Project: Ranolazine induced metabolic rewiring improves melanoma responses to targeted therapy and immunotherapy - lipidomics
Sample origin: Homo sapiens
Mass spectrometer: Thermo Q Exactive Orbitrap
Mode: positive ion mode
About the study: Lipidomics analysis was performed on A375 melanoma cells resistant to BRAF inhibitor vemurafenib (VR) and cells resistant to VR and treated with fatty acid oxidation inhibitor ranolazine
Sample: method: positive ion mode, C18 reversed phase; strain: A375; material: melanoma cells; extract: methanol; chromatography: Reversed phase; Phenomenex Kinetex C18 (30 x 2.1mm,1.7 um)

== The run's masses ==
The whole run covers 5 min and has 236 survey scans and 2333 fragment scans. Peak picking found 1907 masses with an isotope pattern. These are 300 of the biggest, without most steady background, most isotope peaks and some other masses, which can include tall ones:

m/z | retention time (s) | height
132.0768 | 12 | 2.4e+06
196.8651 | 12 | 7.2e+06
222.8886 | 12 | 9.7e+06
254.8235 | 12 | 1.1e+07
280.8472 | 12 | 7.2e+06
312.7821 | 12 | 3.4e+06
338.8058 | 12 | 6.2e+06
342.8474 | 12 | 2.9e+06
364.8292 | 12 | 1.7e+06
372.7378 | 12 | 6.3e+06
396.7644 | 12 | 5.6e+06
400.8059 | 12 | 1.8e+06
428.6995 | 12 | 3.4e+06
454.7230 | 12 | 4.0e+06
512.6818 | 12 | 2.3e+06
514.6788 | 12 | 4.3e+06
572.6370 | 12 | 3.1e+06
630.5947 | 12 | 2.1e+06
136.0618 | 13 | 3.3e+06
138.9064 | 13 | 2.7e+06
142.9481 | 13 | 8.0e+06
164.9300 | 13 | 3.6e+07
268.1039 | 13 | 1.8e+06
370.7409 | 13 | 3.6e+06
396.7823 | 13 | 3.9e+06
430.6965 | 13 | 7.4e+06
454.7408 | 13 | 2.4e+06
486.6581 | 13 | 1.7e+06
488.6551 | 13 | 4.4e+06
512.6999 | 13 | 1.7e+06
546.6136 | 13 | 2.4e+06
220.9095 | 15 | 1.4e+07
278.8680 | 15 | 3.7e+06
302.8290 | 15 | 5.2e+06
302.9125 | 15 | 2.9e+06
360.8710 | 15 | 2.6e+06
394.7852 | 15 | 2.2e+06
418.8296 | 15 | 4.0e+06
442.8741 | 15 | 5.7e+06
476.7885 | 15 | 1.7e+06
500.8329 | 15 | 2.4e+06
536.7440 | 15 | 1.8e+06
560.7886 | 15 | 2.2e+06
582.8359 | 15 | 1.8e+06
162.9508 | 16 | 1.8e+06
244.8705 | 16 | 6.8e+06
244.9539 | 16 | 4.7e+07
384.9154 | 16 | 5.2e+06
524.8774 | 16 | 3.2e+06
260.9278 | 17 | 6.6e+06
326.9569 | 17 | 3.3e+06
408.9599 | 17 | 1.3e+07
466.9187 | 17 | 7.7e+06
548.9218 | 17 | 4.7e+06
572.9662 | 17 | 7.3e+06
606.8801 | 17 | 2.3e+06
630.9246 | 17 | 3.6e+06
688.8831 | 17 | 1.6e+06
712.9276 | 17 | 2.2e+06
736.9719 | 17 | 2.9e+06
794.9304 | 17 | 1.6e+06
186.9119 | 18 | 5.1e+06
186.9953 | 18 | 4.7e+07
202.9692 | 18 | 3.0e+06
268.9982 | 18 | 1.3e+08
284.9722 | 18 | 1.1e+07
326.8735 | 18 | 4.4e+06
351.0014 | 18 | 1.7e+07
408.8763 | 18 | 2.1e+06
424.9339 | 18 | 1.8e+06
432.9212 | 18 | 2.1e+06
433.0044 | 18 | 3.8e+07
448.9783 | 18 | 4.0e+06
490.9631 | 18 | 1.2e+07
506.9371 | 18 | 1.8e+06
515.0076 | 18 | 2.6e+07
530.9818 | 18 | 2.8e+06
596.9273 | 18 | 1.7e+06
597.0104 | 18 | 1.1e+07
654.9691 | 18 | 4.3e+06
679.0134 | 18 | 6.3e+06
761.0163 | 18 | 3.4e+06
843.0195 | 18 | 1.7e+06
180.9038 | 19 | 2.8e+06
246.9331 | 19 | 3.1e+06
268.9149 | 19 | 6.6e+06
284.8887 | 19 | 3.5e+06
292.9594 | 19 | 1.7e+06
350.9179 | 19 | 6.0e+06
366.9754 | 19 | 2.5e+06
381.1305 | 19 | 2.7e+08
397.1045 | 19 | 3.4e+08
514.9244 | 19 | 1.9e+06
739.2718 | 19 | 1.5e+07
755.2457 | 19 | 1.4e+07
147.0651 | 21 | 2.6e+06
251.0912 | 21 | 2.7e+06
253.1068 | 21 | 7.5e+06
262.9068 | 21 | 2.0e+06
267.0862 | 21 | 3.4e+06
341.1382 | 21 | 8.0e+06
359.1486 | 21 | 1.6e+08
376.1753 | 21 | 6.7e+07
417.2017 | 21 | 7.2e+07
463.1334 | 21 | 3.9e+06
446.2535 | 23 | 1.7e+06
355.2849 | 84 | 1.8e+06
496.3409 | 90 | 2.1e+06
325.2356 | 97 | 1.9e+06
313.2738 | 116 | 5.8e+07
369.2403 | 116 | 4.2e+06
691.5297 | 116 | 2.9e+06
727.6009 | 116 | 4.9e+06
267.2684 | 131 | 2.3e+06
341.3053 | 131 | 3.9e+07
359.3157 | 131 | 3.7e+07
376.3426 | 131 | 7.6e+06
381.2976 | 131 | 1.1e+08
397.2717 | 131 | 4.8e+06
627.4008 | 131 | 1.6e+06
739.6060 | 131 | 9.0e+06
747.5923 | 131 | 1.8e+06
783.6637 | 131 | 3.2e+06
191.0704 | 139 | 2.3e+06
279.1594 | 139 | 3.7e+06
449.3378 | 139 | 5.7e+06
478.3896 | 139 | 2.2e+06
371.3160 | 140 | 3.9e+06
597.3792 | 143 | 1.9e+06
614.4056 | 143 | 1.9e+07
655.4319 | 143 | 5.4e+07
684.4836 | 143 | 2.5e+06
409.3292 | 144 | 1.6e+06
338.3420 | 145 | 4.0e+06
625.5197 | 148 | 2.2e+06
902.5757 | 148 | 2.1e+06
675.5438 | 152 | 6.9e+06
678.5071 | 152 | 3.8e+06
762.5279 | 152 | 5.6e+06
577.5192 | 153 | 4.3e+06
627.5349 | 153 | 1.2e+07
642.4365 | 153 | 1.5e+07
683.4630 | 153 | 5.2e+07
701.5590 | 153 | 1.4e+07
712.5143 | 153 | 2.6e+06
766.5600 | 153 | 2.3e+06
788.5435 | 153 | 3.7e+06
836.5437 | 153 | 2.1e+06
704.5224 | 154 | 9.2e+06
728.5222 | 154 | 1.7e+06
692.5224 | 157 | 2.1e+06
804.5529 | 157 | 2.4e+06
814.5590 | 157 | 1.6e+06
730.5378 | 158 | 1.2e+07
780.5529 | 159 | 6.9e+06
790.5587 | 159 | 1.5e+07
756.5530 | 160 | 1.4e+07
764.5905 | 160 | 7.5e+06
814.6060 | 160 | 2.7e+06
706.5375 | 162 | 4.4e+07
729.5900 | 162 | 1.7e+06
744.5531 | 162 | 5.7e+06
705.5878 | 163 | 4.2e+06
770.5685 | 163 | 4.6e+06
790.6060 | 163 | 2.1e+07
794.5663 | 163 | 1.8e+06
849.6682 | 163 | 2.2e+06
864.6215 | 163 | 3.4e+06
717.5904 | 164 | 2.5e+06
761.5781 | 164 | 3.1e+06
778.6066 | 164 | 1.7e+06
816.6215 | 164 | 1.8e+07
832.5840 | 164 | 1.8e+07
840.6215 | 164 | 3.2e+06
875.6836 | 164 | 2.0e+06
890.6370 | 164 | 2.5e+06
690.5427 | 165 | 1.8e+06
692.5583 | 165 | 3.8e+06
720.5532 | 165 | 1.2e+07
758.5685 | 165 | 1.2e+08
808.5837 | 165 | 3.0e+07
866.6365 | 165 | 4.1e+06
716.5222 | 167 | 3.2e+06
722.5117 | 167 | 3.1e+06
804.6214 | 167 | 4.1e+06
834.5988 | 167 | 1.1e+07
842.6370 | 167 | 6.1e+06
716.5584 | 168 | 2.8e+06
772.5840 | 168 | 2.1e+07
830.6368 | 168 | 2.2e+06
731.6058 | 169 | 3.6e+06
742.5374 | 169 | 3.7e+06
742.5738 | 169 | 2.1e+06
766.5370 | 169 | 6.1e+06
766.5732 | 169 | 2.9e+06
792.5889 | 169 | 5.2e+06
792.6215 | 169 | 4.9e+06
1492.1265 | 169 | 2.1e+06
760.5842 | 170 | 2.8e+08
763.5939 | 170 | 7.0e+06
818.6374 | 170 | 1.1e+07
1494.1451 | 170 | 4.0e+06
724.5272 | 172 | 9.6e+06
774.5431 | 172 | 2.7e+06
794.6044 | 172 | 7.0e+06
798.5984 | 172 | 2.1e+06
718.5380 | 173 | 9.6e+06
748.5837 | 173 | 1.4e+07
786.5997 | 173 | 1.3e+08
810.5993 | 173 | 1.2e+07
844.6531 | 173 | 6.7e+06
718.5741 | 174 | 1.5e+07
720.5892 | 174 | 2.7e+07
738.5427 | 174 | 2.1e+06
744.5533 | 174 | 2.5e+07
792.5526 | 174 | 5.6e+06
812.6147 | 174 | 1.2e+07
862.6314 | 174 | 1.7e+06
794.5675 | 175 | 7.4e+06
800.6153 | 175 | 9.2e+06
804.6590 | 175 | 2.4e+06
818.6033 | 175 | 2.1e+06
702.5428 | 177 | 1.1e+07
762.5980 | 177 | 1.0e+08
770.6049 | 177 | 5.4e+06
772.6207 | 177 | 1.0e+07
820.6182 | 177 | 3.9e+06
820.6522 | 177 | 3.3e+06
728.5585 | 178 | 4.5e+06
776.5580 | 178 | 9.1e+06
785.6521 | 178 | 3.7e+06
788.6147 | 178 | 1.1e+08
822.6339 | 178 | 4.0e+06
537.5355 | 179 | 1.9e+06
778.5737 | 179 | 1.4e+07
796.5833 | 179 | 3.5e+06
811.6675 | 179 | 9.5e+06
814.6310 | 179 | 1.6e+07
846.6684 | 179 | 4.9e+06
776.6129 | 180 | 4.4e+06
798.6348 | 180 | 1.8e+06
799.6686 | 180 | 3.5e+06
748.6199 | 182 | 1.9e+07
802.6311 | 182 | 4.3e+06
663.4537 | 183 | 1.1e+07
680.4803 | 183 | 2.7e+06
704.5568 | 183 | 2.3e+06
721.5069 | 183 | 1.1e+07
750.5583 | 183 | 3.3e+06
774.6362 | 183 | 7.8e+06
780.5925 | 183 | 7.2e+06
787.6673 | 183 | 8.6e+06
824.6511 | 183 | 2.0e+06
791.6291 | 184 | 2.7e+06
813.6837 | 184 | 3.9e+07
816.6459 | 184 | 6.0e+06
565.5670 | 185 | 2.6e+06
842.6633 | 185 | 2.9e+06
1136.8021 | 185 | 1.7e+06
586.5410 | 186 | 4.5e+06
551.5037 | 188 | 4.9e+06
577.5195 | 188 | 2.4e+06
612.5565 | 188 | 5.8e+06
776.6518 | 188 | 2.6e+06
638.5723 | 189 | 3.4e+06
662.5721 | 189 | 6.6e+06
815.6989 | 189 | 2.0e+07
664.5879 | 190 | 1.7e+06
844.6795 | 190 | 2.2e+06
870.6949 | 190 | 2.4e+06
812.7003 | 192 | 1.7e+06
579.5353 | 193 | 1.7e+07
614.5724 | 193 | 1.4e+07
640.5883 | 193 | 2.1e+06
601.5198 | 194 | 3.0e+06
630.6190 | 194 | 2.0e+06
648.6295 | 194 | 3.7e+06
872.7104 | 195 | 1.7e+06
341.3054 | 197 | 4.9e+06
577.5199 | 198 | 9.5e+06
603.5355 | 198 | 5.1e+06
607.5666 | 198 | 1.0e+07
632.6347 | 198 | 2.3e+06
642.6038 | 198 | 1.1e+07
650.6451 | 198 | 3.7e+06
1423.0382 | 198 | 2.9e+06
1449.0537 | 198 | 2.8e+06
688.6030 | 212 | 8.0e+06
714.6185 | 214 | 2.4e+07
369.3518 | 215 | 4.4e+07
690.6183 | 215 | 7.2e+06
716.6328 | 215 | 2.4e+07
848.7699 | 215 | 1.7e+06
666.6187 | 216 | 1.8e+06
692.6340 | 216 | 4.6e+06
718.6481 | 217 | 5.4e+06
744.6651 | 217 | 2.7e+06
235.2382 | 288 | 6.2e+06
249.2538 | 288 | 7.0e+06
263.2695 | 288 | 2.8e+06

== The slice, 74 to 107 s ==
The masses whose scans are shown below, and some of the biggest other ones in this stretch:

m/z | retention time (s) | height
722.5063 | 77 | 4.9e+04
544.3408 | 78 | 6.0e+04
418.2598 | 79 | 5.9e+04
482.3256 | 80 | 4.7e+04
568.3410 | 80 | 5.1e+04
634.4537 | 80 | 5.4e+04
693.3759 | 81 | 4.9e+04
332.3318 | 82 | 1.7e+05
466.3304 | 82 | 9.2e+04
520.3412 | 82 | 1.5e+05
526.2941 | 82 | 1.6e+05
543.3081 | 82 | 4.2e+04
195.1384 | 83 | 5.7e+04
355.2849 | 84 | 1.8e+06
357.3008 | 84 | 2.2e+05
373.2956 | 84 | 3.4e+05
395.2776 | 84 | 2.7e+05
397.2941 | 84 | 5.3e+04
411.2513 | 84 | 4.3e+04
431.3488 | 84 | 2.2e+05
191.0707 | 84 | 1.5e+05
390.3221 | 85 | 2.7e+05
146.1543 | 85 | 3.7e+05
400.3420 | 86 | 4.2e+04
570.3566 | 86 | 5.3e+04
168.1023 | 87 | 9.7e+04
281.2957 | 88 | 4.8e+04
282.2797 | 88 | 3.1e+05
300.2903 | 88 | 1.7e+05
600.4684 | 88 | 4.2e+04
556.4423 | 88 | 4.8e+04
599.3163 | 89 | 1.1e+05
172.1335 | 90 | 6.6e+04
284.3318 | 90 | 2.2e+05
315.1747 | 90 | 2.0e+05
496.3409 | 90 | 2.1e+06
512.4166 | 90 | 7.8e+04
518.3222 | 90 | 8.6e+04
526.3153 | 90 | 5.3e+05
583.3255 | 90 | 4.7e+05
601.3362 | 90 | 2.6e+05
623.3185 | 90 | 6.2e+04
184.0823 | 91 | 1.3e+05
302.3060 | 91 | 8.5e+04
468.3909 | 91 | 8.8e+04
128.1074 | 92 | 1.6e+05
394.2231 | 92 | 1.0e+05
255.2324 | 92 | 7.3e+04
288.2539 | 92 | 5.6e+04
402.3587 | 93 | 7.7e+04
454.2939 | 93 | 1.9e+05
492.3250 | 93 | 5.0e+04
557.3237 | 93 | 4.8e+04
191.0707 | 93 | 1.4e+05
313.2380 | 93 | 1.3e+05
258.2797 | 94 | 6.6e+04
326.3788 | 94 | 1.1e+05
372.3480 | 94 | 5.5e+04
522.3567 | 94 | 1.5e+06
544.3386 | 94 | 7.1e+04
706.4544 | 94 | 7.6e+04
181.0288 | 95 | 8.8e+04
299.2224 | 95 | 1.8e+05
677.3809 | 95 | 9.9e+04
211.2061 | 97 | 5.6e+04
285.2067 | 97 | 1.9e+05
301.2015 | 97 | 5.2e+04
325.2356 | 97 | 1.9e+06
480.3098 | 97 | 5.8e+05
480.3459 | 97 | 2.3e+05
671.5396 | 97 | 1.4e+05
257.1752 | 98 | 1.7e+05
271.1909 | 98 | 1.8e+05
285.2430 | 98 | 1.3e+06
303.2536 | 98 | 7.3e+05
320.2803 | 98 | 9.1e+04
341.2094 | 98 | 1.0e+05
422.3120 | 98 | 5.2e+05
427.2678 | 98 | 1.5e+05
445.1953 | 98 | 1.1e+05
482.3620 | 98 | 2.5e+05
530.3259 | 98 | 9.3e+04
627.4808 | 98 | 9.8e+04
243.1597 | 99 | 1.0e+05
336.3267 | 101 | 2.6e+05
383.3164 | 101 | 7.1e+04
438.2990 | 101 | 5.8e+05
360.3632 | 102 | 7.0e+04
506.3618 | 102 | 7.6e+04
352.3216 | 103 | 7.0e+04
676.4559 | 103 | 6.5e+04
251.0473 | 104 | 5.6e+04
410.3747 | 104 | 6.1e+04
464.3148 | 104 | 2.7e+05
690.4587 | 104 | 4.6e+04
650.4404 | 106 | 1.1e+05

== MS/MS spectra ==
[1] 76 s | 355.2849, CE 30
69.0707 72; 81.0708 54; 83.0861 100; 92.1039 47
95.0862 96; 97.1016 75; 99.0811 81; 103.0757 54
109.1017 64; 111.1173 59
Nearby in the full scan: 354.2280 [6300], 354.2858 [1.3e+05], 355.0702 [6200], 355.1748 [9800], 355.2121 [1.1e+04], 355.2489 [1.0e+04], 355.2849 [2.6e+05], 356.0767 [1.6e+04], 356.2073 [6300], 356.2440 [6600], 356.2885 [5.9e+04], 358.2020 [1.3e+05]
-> The ion is C21H39O4+. (p = 1.00).
Annotated peaks:
- 111.1173: C8H15+
- 109.1017: C8H13+
- 103.0757: C5H11O2+
- 99.0811: C6H11O+
- 97.1016: C7H13+
- 95.0862: C7H11+
- 83.0861: C6H11+
- 81.0708: C6H9+
- 69.0707: C5H9+

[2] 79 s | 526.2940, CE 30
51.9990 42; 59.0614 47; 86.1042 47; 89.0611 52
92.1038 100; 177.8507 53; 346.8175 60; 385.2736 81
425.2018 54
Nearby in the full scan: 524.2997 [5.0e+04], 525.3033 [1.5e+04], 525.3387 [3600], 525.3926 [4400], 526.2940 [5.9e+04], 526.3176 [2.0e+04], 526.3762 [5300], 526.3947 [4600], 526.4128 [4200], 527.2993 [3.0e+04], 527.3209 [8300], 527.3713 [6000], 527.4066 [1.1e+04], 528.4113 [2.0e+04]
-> Level 3: LPE 22:6 | C27H44NO7P | [M+H]+. The chain is known only by its carbons and double bonds.

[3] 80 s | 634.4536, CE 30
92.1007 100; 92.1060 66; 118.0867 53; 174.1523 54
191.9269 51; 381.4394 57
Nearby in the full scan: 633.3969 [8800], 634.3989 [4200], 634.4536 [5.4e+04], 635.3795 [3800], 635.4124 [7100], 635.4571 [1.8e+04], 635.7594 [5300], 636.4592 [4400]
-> Best ion formula, uncertain: C33H64NO10+. This scan alone may not settle the call. Much of the strong signal is not assigned to this ion.

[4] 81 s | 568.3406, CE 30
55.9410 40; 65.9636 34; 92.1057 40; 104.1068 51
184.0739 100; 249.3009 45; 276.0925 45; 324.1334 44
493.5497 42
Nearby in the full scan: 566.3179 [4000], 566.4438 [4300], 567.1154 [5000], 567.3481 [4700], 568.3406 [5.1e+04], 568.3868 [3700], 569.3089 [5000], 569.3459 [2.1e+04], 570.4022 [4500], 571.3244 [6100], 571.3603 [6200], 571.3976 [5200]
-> LPC 22:6, C30H50NO7P, [M+H]+; lysophosphatidylcholine by its class-specific fragments.
Annotated peaks:
- 276.0925: C15H17O3P+•
- 184.0739: C5H15NO4P+
- 104.1068: C5H14NO+

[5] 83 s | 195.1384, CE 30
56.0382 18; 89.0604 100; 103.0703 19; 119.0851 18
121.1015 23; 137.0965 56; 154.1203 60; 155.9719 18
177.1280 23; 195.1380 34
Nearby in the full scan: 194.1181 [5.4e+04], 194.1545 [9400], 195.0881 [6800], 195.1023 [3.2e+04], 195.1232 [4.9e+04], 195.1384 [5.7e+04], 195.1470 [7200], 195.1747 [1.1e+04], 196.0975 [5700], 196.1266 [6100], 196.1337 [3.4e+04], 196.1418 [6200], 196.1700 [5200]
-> Ion C12H19O2+, likely [M+H]+ of C12H18O2; structure open. (p = 0.92).
Annotated peaks:
- 195.1380: precursor
- 177.1280: C12H17O+
- 137.0965: C9H13O+
- 121.1015: C9H13+
Ranked candidates for C12H18O2 [M+H]+:
- C=C(C)C1CC=C(C)C(OC(C)=O)C1, p=0.10
- something else, p=0.90

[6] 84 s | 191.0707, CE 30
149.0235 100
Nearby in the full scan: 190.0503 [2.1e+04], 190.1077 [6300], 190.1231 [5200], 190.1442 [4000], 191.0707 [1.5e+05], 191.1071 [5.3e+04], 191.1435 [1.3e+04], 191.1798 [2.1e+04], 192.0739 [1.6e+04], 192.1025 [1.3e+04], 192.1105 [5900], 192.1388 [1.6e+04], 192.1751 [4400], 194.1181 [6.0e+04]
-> The ion is C11H11O3+. (p = 0.96).
Annotated peaks:
- 149.0235: C8H5O3+
Ranked candidates for C11H12O4 [M+H-H2O]+:
- 2-propoxycarbonylbenzoic acid, CCCOC(=O)c1ccccc1C(=O)O, p=0.19
- something else, p=0.81

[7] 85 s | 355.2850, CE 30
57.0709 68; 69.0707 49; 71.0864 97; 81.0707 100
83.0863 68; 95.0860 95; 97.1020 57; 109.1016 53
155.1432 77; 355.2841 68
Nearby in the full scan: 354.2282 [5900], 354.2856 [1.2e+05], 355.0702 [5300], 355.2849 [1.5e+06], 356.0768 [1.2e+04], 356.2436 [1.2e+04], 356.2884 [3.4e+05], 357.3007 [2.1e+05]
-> Formula candidates: C21H39O4+ 0.86. If right, neutral C21H38O4, [M+H]+. Assuming C21H39O4+: fragments: 155.1432 C10H19O+, 109.1016 C8H13+, 97.1020 C7H13+, 95.0860 C7H11+, 83.0863 C6H11+, 81.0707 C6H9+, 71.0864 C5H11+, 69.0707 C5H9+, 57.0709 C4H9+. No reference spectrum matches.

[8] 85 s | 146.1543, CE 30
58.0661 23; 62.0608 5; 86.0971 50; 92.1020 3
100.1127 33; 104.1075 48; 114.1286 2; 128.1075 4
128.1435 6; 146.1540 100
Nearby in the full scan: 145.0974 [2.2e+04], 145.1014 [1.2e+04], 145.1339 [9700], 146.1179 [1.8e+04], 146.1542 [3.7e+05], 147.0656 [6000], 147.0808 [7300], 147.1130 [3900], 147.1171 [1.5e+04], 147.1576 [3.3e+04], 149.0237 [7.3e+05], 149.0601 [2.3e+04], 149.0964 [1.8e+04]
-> Ion C8H20NO+, likely [M+H]+ of C8H19NO; structure open. (p = 0.90). Class: Organonitrogen compounds.
Annotated peaks:
- 146.1540: precursor
- 128.1435: C8H18N+
- 114.1286: C7H16N+
- 104.1075: C5H14NO+
- 100.1127: C6H14N+
- 86.0971: C5H12N+
- 62.0608: C2H8NO+
- 58.0661: C3H8N+
Ranked candidates for C8H19NO [M+H]+:
- N-ethyl-N-propylpropan-1-amine oxide, CCC[N+]([O-])(CC)CCC, p=0.31
- CCCC[N+](C)([O-])CCC (in silico), p=0.06
- something else, p=0.63

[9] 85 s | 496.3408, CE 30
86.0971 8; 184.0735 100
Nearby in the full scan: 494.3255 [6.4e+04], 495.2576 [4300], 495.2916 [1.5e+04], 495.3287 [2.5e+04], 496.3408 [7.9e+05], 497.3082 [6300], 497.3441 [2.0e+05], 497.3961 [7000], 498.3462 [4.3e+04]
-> The ion is C24H51NO7P+. (p = 1.00). Class: Glycerophospholipids.
Annotated peaks:
- 184.0735: C5H15NO4P+
- 86.0971: C5H12N+

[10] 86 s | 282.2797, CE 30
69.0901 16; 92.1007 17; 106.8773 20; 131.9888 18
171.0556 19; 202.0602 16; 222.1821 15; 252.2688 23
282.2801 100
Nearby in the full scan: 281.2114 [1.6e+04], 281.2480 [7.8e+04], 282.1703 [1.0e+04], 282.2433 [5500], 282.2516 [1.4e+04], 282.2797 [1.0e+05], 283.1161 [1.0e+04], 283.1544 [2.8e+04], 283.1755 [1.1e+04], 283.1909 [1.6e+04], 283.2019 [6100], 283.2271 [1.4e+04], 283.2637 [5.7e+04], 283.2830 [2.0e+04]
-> Best ion formula, uncertain: C18H36NO+.

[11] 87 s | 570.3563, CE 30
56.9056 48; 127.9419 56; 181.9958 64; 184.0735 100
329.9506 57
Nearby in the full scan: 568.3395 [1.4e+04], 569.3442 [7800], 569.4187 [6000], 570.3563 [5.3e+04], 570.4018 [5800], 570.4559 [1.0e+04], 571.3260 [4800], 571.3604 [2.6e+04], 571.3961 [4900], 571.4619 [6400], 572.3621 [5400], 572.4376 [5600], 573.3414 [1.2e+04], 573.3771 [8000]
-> Probably LPC 22:5, C30H52NO7P, as [M+H]+.

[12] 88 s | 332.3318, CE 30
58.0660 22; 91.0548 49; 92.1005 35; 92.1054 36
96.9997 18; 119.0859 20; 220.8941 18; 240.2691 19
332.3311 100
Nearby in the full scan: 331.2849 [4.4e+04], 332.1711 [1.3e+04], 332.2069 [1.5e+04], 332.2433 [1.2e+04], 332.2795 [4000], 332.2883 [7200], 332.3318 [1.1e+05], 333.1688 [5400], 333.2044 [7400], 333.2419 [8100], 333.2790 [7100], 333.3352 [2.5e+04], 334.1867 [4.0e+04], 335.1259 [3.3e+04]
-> [M]+ of C23H42N; a weak lead is Benzyl-dimethyl-tetradecylammonium, CCCCCCCCCCCCCC[N+](C)(C)Cc1ccccc1 or something close to it. (p = 0.62). Class: Benzene and substituted derivatives.
Annotated peaks:
- 332.3311: precursor
- 240.2691: C16H34N+
- 119.0859: C9H11+
- 91.0548: C7H7+
- 58.0660: C3H8N+

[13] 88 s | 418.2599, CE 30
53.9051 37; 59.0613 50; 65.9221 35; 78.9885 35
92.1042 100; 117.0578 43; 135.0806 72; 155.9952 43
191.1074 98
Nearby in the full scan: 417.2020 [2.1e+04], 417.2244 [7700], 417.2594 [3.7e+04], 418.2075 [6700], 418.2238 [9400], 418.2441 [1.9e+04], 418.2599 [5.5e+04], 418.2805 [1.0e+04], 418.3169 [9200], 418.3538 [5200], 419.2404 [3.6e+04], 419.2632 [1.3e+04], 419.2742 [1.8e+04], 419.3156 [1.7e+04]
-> The ion is C24H36NO5+. This scan alone may not settle the call. Much of the strong signal is not assigned to this ion. The spectrum may be mixed.

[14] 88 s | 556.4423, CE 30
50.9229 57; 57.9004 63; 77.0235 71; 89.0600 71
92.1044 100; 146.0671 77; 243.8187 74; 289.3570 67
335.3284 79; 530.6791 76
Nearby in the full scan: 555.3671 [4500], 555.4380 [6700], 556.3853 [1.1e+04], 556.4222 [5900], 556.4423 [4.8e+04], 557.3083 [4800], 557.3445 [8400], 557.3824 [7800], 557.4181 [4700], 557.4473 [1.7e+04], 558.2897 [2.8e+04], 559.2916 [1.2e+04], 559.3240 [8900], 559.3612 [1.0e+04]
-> Best ion formula, uncertain: C28H62NO9+. Much of the strong signal is not assigned to this ion.

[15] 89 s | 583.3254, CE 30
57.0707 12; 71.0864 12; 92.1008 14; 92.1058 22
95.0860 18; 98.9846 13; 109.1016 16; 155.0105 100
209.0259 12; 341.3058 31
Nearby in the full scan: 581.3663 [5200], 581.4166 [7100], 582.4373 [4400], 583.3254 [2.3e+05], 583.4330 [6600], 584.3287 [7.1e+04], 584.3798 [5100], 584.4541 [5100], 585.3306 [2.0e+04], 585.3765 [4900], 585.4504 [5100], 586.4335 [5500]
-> Probably LPI 18:0, C27H53O12P, as [M+H-H2O]+. (p = 0.78).
Annotated peaks:
- 341.3058: C21H41O3+
- 155.0105: C3H8O5P+
- 109.1016: C8H13+
- 98.9846: H4O4P+
- 95.0860: C7H11+
- 71.0864: C5H11+
- 57.0707: C4H9+

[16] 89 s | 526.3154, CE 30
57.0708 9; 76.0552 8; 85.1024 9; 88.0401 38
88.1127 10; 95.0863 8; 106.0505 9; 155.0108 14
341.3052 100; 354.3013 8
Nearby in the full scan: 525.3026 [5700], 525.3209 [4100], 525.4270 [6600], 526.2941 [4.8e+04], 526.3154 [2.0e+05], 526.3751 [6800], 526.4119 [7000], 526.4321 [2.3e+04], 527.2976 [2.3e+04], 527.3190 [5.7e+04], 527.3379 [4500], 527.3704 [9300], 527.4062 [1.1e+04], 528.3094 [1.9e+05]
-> The ion is C24H49NO9P+.

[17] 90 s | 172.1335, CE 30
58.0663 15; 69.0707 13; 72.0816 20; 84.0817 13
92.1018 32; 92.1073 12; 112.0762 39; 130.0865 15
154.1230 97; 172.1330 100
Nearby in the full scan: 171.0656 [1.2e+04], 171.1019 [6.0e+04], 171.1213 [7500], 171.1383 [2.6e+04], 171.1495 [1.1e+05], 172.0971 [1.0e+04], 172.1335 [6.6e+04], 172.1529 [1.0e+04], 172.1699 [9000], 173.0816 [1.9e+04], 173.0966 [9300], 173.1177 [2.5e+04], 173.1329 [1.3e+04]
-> The ion is C9H18NO2+. (p = 0.99).
Annotated peaks:
- 172.1330: precursor
- 154.1230: C9H16NO+
- 130.0865: C6H12NO2+
- 112.0762: C6H10NO+
- 84.0817: C5H10N+
- 72.0816: C4H10N+
- 69.0707: C5H9+
- 58.0663: C3H8N+

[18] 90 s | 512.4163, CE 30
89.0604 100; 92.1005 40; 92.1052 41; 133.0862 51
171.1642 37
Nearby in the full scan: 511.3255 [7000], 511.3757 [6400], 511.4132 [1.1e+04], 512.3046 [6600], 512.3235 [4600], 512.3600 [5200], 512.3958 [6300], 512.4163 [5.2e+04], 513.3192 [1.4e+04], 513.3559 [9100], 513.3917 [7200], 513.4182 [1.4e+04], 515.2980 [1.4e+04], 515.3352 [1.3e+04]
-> [M+NH4]+ of C26H54O8; a weak lead is CCCCCCOCCOCCOCCOCCOCCOCCOCCOCCCCCC or something close to it. (p = 0.51).
Annotated peaks:
- 133.0862: C6H13O3+
- 89.0604: C4H9O2+

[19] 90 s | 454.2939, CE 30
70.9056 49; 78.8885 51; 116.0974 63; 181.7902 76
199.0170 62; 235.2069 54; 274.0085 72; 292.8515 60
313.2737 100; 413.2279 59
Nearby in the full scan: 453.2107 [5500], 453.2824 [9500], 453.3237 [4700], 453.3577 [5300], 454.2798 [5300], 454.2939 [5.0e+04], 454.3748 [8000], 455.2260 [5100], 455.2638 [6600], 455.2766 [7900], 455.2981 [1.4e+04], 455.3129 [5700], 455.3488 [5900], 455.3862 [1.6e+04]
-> Level 3: LPE 16:0 | C21H44NO7P | [M+H]+. The spectrum gives chain length, not branching or attachment site.
Annotated peaks:
- 235.2069: C16H27O+
- 199.0170: C8H8O4P+

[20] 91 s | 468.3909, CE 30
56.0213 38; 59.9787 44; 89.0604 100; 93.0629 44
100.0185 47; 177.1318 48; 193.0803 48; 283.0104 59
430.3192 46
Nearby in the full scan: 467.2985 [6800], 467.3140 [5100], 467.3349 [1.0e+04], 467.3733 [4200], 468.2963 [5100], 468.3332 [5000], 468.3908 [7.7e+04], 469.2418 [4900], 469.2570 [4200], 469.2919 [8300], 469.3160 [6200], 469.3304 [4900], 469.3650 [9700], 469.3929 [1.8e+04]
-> The ion is C24H54NO7+. This scan alone may not settle the call. Much of the strong signal is not assigned to this ion.

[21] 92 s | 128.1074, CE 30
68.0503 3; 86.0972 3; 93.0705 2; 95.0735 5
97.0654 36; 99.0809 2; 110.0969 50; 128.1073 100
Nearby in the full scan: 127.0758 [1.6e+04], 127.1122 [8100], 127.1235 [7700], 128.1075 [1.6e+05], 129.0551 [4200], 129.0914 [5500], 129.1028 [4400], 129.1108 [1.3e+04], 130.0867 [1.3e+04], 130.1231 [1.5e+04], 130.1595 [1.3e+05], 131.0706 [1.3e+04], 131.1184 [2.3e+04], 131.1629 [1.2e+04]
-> Ion C7H14NO+, likely [M+H]+ of C7H13NO; structure open. (p = 0.91).
Annotated peaks:
- 128.1073: precursor
- 110.0969: C7H12N+
- 99.0809: C6H11O+
- 97.0654: C6H9O+
- 93.0705: C7H9+
- 86.0972: C5H12N+
- 68.0503: C4H6N+
Ranked candidates for C7H13NO [M+H]+:
- 5-methyliminohexan-2-one, CN=C(C)CCC(C)=O, p=0.21
- something else, p=0.79

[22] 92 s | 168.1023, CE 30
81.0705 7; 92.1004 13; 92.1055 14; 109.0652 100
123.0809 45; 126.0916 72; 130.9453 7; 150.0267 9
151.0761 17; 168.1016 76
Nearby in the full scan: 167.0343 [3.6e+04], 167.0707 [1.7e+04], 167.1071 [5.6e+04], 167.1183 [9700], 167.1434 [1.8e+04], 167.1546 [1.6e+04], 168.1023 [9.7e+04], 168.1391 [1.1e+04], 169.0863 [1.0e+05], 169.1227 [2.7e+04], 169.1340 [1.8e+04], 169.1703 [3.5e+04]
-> Ion C9H14NO2+, likely [M+H]+ of C9H13NO2; structure open. (p = 0.75).
Annotated peaks:
- 168.1016: precursor
- 151.0761: C9H11O2+
- 126.0916: C7H12NO+
- 123.0809: C8H11O+
- 109.0652: C7H9O+
- 81.0705: C6H9+
Ranked candidates:
- Azaspirodecanedione, O=C1CC2(CCCC2)CC(=O)N1 as [M+H]+, p=0.48
- p-Tolyl acetate, CC(=O)Oc1ccc(C)cc1 as [M+NH4]+, p=0.12
- o-Tolyl acetate, CC(=O)Oc1ccccc1C as [M+NH4]+, p=0.04
- something else, p=0.36

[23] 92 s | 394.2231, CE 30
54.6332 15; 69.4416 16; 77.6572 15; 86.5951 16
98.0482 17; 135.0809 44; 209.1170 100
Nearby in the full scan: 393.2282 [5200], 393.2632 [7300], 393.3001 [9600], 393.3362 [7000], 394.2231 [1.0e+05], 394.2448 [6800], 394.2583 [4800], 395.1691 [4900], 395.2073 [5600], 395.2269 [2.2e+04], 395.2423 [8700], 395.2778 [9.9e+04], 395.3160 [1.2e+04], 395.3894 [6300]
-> Likely Bisphenol A bis(2,3-dihydroxypropyl) ether, CC(C)(c1ccc(OCC(O)CO)cc1)c1ccc(OCC(O)CO)cc1 (C21H28O6, [M+NH4]+).

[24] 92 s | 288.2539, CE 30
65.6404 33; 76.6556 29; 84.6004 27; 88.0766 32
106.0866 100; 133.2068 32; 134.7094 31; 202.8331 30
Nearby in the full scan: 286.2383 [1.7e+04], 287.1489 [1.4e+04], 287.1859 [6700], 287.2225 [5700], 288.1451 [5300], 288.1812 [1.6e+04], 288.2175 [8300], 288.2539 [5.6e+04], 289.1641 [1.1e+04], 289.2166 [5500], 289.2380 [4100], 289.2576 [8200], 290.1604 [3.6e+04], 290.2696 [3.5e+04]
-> Likely Lauryl diethanolamide, CCCCCCCCCCCC(=O)N(CCO)CCO or a close isomer (C16H33NO3, [M+H]+). Much of the strong signal is not assigned to this ion.

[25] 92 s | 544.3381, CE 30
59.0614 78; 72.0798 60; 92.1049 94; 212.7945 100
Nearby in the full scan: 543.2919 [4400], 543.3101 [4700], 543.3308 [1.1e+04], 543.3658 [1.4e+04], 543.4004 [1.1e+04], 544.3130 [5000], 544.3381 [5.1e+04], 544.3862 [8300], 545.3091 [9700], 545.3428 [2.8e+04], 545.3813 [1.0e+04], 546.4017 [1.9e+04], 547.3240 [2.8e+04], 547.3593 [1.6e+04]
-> The ion is C26H52NNaO7P+. Another ion of the same compound would help confirm this. Much of the strong signal is not assigned to this ion.

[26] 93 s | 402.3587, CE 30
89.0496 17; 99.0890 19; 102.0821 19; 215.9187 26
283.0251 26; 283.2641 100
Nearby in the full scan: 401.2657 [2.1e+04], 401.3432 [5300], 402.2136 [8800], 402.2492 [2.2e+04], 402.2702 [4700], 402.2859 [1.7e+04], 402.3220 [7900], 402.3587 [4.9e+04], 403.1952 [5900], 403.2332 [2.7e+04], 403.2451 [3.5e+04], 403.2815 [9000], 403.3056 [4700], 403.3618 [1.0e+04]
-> Best ion formula, uncertain: C23H48NO4+. This scan alone may not settle the call. The spectrum may be mixed.

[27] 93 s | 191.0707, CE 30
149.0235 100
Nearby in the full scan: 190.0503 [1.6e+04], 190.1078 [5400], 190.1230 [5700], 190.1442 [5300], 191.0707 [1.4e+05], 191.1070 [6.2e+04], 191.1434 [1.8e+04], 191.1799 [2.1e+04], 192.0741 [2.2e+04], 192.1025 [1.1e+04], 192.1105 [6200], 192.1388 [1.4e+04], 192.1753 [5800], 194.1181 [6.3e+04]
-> The ion is C11H11O3+. (p = 0.96).
Annotated peaks:
- 149.0235: C8H5O3+
Ranked candidates for C11H12O4 [M+H-H2O]+:
- 2-propoxycarbonylbenzoic acid, CCCOC(=O)c1ccccc1C(=O)O, p=0.19
- something else, p=0.81

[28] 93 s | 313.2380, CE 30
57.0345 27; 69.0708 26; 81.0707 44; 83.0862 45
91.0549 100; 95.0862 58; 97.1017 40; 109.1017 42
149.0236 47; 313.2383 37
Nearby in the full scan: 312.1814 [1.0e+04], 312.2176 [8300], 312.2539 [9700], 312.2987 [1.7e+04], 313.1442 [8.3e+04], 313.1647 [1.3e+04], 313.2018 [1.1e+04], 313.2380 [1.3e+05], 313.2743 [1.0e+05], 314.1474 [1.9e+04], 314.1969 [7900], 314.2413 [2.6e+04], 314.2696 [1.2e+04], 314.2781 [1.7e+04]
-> The ion is C18H33O4+. (p = 0.94).
Annotated peaks:
- 313.2383: precursor
- 109.1017: C8H13+
- 97.1017: C7H13+
- 95.0862: C7H11+
- 91.0549: C7H7+
- 83.0862: C6H11+
- 81.0707: C6H9+
- 69.0708: C5H9+
- 57.0345: C3H5O+

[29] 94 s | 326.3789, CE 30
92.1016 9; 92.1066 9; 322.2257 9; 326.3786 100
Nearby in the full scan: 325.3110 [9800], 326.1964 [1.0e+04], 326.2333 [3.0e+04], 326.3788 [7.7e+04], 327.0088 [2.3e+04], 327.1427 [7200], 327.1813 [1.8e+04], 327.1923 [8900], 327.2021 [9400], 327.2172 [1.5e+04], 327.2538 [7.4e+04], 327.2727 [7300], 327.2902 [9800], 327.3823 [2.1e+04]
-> Best ion formula, uncertain: C22H48N+.

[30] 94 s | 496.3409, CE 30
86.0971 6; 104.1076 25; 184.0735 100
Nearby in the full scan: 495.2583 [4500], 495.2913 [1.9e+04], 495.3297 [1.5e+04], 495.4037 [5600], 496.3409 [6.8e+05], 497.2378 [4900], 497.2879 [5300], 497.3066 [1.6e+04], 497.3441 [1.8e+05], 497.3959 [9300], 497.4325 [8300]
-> Level 3: LPC 16:0 | C24H50NO7P | [M+H]+.
Annotated peaks:
- 184.0735: C5H15NO4P+
- 104.1076: C5H14NO+
- 86.0971: C5H12N+

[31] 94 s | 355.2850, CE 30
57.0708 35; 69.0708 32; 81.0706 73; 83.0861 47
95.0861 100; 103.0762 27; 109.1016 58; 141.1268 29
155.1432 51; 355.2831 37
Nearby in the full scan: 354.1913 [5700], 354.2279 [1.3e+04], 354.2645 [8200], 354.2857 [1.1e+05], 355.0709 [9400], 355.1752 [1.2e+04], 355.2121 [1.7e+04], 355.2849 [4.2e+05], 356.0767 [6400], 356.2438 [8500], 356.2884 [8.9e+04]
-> The ion is C21H39O4+. (p = 0.99).
Annotated peaks:
- 355.2831: precursor
- 155.1432: C10H19O+
- 109.1016: C8H13+
- 103.0762: C5H11O2+
- 95.0861: C7H11+
- 83.0861: C6H11+
- 81.0706: C6H9+
- 69.0708: C5H9+
- 57.0708: C4H9+

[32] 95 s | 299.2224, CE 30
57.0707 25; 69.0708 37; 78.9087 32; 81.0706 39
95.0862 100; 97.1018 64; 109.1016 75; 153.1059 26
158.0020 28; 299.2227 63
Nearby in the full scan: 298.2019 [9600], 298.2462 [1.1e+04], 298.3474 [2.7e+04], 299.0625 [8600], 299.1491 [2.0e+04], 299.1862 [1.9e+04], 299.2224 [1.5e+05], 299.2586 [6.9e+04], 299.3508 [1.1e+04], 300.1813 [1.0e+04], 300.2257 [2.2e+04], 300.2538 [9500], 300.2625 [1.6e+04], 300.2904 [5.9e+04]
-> The ion is C17H31O4+. This scan alone may not settle the call. (p = 0.97) The spectrum may be mixed.
Annotated peaks:
- 299.2227: precursor
- 109.1016: C8H13+
- 97.1018: C7H13+
- 95.0862: C7H11+
- 81.0706: C6H9+
- 69.0708: C5H9+
- 57.0707: C4H9+

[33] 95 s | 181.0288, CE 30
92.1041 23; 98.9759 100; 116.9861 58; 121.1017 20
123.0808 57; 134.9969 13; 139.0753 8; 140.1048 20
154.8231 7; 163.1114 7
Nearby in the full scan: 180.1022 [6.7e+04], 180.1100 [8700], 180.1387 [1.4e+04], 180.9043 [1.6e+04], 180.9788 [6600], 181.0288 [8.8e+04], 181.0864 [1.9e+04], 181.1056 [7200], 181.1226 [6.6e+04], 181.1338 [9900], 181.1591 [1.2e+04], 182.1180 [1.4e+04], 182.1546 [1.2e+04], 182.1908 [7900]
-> Likely calcium adduct ion: CaC6H9N2O2+. (p = 0.53) The spectrum may be mixed.

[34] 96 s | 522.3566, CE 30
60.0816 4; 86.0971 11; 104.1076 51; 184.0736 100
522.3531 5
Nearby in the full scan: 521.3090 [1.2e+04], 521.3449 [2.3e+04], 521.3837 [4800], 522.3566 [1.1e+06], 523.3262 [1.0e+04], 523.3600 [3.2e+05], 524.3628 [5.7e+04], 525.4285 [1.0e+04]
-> [M+H]+ of LPC 18:1, C26H52NO7P (rule-based lipid annotation).
Annotated peaks:
- 522.3531: precursor
- 184.0736: C5H15NO4P+
- 104.1076: C5H14NO+
- 86.0971: C5H12N+
- 60.0816: C3H10N+

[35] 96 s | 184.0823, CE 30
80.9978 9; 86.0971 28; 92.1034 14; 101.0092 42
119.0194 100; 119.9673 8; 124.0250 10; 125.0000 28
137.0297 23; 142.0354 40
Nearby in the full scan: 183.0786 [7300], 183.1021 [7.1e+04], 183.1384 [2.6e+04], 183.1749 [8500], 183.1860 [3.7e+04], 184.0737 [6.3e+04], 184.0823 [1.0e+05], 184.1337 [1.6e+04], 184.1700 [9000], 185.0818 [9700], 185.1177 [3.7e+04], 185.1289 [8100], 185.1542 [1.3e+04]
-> Mass differences fit C3H6 to 142.0354. No formula scored well. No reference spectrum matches. The spectrum may be mixed.

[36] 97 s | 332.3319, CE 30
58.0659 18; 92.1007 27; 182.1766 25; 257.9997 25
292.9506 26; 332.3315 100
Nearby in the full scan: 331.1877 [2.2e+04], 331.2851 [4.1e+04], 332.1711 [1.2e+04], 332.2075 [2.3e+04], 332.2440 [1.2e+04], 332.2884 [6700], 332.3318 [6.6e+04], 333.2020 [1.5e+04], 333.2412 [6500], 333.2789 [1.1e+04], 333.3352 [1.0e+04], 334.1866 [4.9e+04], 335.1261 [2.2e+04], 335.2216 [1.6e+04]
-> Best ion formula, uncertain: C23H42N+.

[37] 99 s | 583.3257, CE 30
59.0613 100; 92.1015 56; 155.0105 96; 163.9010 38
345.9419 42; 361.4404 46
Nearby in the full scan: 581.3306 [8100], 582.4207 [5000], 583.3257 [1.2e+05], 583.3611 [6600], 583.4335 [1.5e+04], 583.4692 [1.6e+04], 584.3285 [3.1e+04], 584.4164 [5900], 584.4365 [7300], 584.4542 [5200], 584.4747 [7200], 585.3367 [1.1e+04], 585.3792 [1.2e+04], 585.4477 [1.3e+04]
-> Best ion formula, uncertain: C27H52O11P+. This scan alone may not settle the call. Much of the strong signal is not assigned to this ion.

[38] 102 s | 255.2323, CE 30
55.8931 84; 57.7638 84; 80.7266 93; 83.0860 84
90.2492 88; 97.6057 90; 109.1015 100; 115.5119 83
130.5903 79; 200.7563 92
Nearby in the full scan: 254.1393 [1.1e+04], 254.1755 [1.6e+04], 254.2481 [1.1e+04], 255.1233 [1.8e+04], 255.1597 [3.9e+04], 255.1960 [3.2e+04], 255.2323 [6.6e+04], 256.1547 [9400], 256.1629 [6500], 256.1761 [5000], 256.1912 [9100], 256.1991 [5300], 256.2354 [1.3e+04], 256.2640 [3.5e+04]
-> Best ion formula, uncertain: C16H31O2+. Much of the strong signal is not assigned to this ion. The spectrum may be mixed.

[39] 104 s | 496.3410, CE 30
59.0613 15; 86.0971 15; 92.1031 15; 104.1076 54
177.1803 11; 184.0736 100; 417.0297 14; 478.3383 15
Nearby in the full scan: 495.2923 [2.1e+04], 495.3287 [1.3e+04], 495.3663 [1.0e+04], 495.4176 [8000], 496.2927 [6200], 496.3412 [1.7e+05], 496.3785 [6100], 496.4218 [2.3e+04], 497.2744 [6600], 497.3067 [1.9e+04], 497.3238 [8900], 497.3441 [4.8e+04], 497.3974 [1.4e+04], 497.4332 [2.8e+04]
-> Fragments are those of a lysophosphatidylcholine. Mass fits LPC 16:0, C24H50NO7P, as [M+H]+. The spectrum gives chain length, not branching or attachment site.
Annotated peaks:
- 184.0736: C5H15NO4P+
- 104.1076: C5H14NO+
- 86.0971: C5H12N+

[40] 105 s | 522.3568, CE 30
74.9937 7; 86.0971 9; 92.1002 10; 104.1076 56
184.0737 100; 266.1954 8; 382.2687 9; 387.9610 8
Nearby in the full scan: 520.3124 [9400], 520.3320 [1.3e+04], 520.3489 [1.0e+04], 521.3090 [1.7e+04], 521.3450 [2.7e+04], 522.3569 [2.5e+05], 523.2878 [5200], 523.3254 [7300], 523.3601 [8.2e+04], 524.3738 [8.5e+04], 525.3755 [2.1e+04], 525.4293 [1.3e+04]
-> [M+H]+ of LPC 18:1, C26H52NO7P (rule-based lipid annotation).
Annotated peaks:
- 184.0737: C5H15NO4P+
- 104.1076: C5H14NO+
- 86.0971: C5H12N+

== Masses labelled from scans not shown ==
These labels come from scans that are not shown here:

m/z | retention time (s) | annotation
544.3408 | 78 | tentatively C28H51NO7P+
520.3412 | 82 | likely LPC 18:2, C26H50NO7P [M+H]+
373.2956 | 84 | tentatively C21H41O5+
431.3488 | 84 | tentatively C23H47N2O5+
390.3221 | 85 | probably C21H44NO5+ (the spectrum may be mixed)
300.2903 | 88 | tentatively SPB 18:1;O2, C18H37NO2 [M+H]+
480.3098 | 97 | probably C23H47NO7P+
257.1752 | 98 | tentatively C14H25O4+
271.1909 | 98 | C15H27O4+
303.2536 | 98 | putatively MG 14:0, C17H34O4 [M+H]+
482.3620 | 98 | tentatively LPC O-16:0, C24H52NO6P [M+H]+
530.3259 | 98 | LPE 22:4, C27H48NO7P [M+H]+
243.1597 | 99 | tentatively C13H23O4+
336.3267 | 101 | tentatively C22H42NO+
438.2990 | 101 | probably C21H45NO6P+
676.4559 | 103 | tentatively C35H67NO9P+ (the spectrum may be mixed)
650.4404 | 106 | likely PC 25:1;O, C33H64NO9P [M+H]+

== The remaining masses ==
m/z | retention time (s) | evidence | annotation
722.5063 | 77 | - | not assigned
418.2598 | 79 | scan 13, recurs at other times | probably C24H36NO5+ (the spectrum may be mixed) (perhaps background, or a peak's tail)
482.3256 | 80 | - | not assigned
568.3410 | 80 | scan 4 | LPC 22:6, C30H50NO7P [M+H]+
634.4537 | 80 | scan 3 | tentatively C33H64NO10+ (the spectrum may be mixed)
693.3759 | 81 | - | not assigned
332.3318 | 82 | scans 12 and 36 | tentatively Benzyl-dimethyl-tetradecylammonium or an isomer, C23H42N [M]+, usually a lab contaminant
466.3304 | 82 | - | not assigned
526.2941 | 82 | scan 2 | LPE 22:6, C27H44NO7P [M+H]+
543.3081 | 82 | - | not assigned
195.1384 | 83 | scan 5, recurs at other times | probably C12H18O2 [M+H]+ (perhaps background, or a peak's tail)
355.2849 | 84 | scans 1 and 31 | C21H39O4+
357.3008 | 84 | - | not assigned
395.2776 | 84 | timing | probably [M+Na]+ of the molecule that gives 373.2956 (tentatively C21H40O5)
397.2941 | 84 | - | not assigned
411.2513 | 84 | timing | probably [M+K]+ of the molecule that gives 373.2956 (tentatively C21H40O5)
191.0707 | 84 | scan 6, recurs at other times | C11H11O3+ (perhaps background, or a peak's tail)
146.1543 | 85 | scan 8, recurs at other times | probably C8H19NO [M+H]+ (perhaps background, or a peak's tail)
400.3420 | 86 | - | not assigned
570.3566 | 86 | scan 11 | likely LPC 22:5, C30H52NO7P [M+H]+
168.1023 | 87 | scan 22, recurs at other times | probably C9H13NO2 [M+H]+ (perhaps background, or a peak's tail)
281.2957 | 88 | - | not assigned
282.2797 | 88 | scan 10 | tentatively C18H36NO+
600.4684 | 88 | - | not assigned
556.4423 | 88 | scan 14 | tentatively C28H62NO9+ (the spectrum may be mixed)
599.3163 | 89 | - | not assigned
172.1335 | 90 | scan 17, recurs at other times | C9H18NO2+ (perhaps background, or a peak's tail)
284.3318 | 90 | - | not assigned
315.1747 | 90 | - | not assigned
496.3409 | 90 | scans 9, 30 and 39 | LPC 16:0, C24H50NO7P [M+H]+
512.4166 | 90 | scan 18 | tentatively CCCCCCOCCOCCOCCOCCOCCOCCOCCOCCCCCC or an isomer, C26H54O8 [M+NH4]+, usually a lab contaminant
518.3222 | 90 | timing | probably [M+Na]+ of the molecule that gives 496.3409 (LPC 16:0)
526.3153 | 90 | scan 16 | probably C24H49NO9P+
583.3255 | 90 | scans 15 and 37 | likely LPI 18:0, C27H53O12P [M+H-H2O]+
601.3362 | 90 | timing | probably [M+H]+ of the molecule that gives 583.3255 (likely LPI 18:0)
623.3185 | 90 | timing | probably [M+Na]+ of the molecule that gives 583.3255 (likely LPI 18:0)
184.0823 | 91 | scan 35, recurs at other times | not assigned (perhaps background, or a peak's tail)
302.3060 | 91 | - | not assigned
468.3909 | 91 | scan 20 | probably C24H54NO7+ (the spectrum may be mixed)
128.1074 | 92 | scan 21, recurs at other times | probably C7H13NO [M+H]+ (perhaps background, or a peak's tail)
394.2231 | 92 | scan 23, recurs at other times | likely Bisphenol A bis(2,3-dihydroxypropyl) ether, C21H28O6 [M+NH4]+, usually a lab contaminant (perhaps background, or a peak's tail)
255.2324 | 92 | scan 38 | tentatively C16H31O2+ (the spectrum may be mixed)
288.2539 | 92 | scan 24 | likely Lauryl diethanolamide or an isomer, C16H33NO3 [M+H]+ (the spectrum may be mixed), usually a lab contaminant
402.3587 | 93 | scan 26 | tentatively C23H48NO4+ (the spectrum may be mixed)
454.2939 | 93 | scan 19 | LPE 16:0, C21H44NO7P [M+H]+
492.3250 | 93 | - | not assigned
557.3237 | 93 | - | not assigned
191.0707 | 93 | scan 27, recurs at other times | C11H11O3+ (perhaps background, or a peak's tail)
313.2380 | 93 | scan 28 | C18H33O4+
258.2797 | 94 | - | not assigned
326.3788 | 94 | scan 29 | tentatively C22H48N+
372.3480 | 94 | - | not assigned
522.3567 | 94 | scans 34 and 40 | LPC 18:1, C26H52NO7P [M+H]+
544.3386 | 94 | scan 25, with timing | probably [M+Na]+ of the molecule that gives 522.3567 (LPC 18:1)
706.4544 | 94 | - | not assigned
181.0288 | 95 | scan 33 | probably a calcium adduct ion
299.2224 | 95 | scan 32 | probably C17H31O4+ (the spectrum may be mixed)
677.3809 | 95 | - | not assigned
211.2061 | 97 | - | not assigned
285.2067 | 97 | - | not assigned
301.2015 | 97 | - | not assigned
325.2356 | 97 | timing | probably [M+Na]+ of the molecule that gives 303.2536 (putatively MG 14:0)
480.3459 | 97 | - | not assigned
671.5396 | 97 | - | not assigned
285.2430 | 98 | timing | probably [M+H-H2O]+ of the molecule that gives 303.2536 (putatively MG 14:0)
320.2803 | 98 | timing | probably [M+NH4]+ of the molecule that gives 303.2536 (putatively MG 14:0)
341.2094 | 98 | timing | probably [M+K]+ of the molecule that gives 303.2536 (putatively MG 14:0)
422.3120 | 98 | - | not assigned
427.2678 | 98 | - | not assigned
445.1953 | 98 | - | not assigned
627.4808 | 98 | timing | probably [2M+Na]+ of the molecule that gives 303.2536 (putatively MG 14:0)
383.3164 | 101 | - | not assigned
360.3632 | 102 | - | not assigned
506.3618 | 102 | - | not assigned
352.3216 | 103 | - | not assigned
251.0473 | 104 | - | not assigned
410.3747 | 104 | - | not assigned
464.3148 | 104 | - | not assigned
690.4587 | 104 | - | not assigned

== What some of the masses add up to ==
- At 84 s, 3 masses probably come from one molecule, C21H40O5: 373.2956 [M+H]+, 395.2776 [M+Na]+ and 411.2513 [M+K]+.
- At 90 s, 2 masses probably come from one molecule, LPC 16:0 (C24H50NO7P): 496.3409 [M+H]+ and 518.3222 [M+Na]+.
- At 90 s, 3 masses probably come from one molecule, likely LPI 18:0 (C27H53O12P): 583.3255 [M+H-H2O]+, 601.3362 [M+H]+ and 623.3185 [M+Na]+.
- At 94 s, 2 masses probably come from one molecule, LPC 18:1 (C26H52NO7P): 522.3567 [M+H]+ and 544.3386 [M+Na]+.
- At 98 s, 6 masses probably come from one molecule, putatively MG 14:0 (C17H34O4): 303.2536 [M+H]+, 325.2356 [M+Na]+, 320.2803 [M+NH4]+, 341.2094 [M+K]+, 285.2430 [M+H-H2O]+ and 627.4808 [2M+Na]+.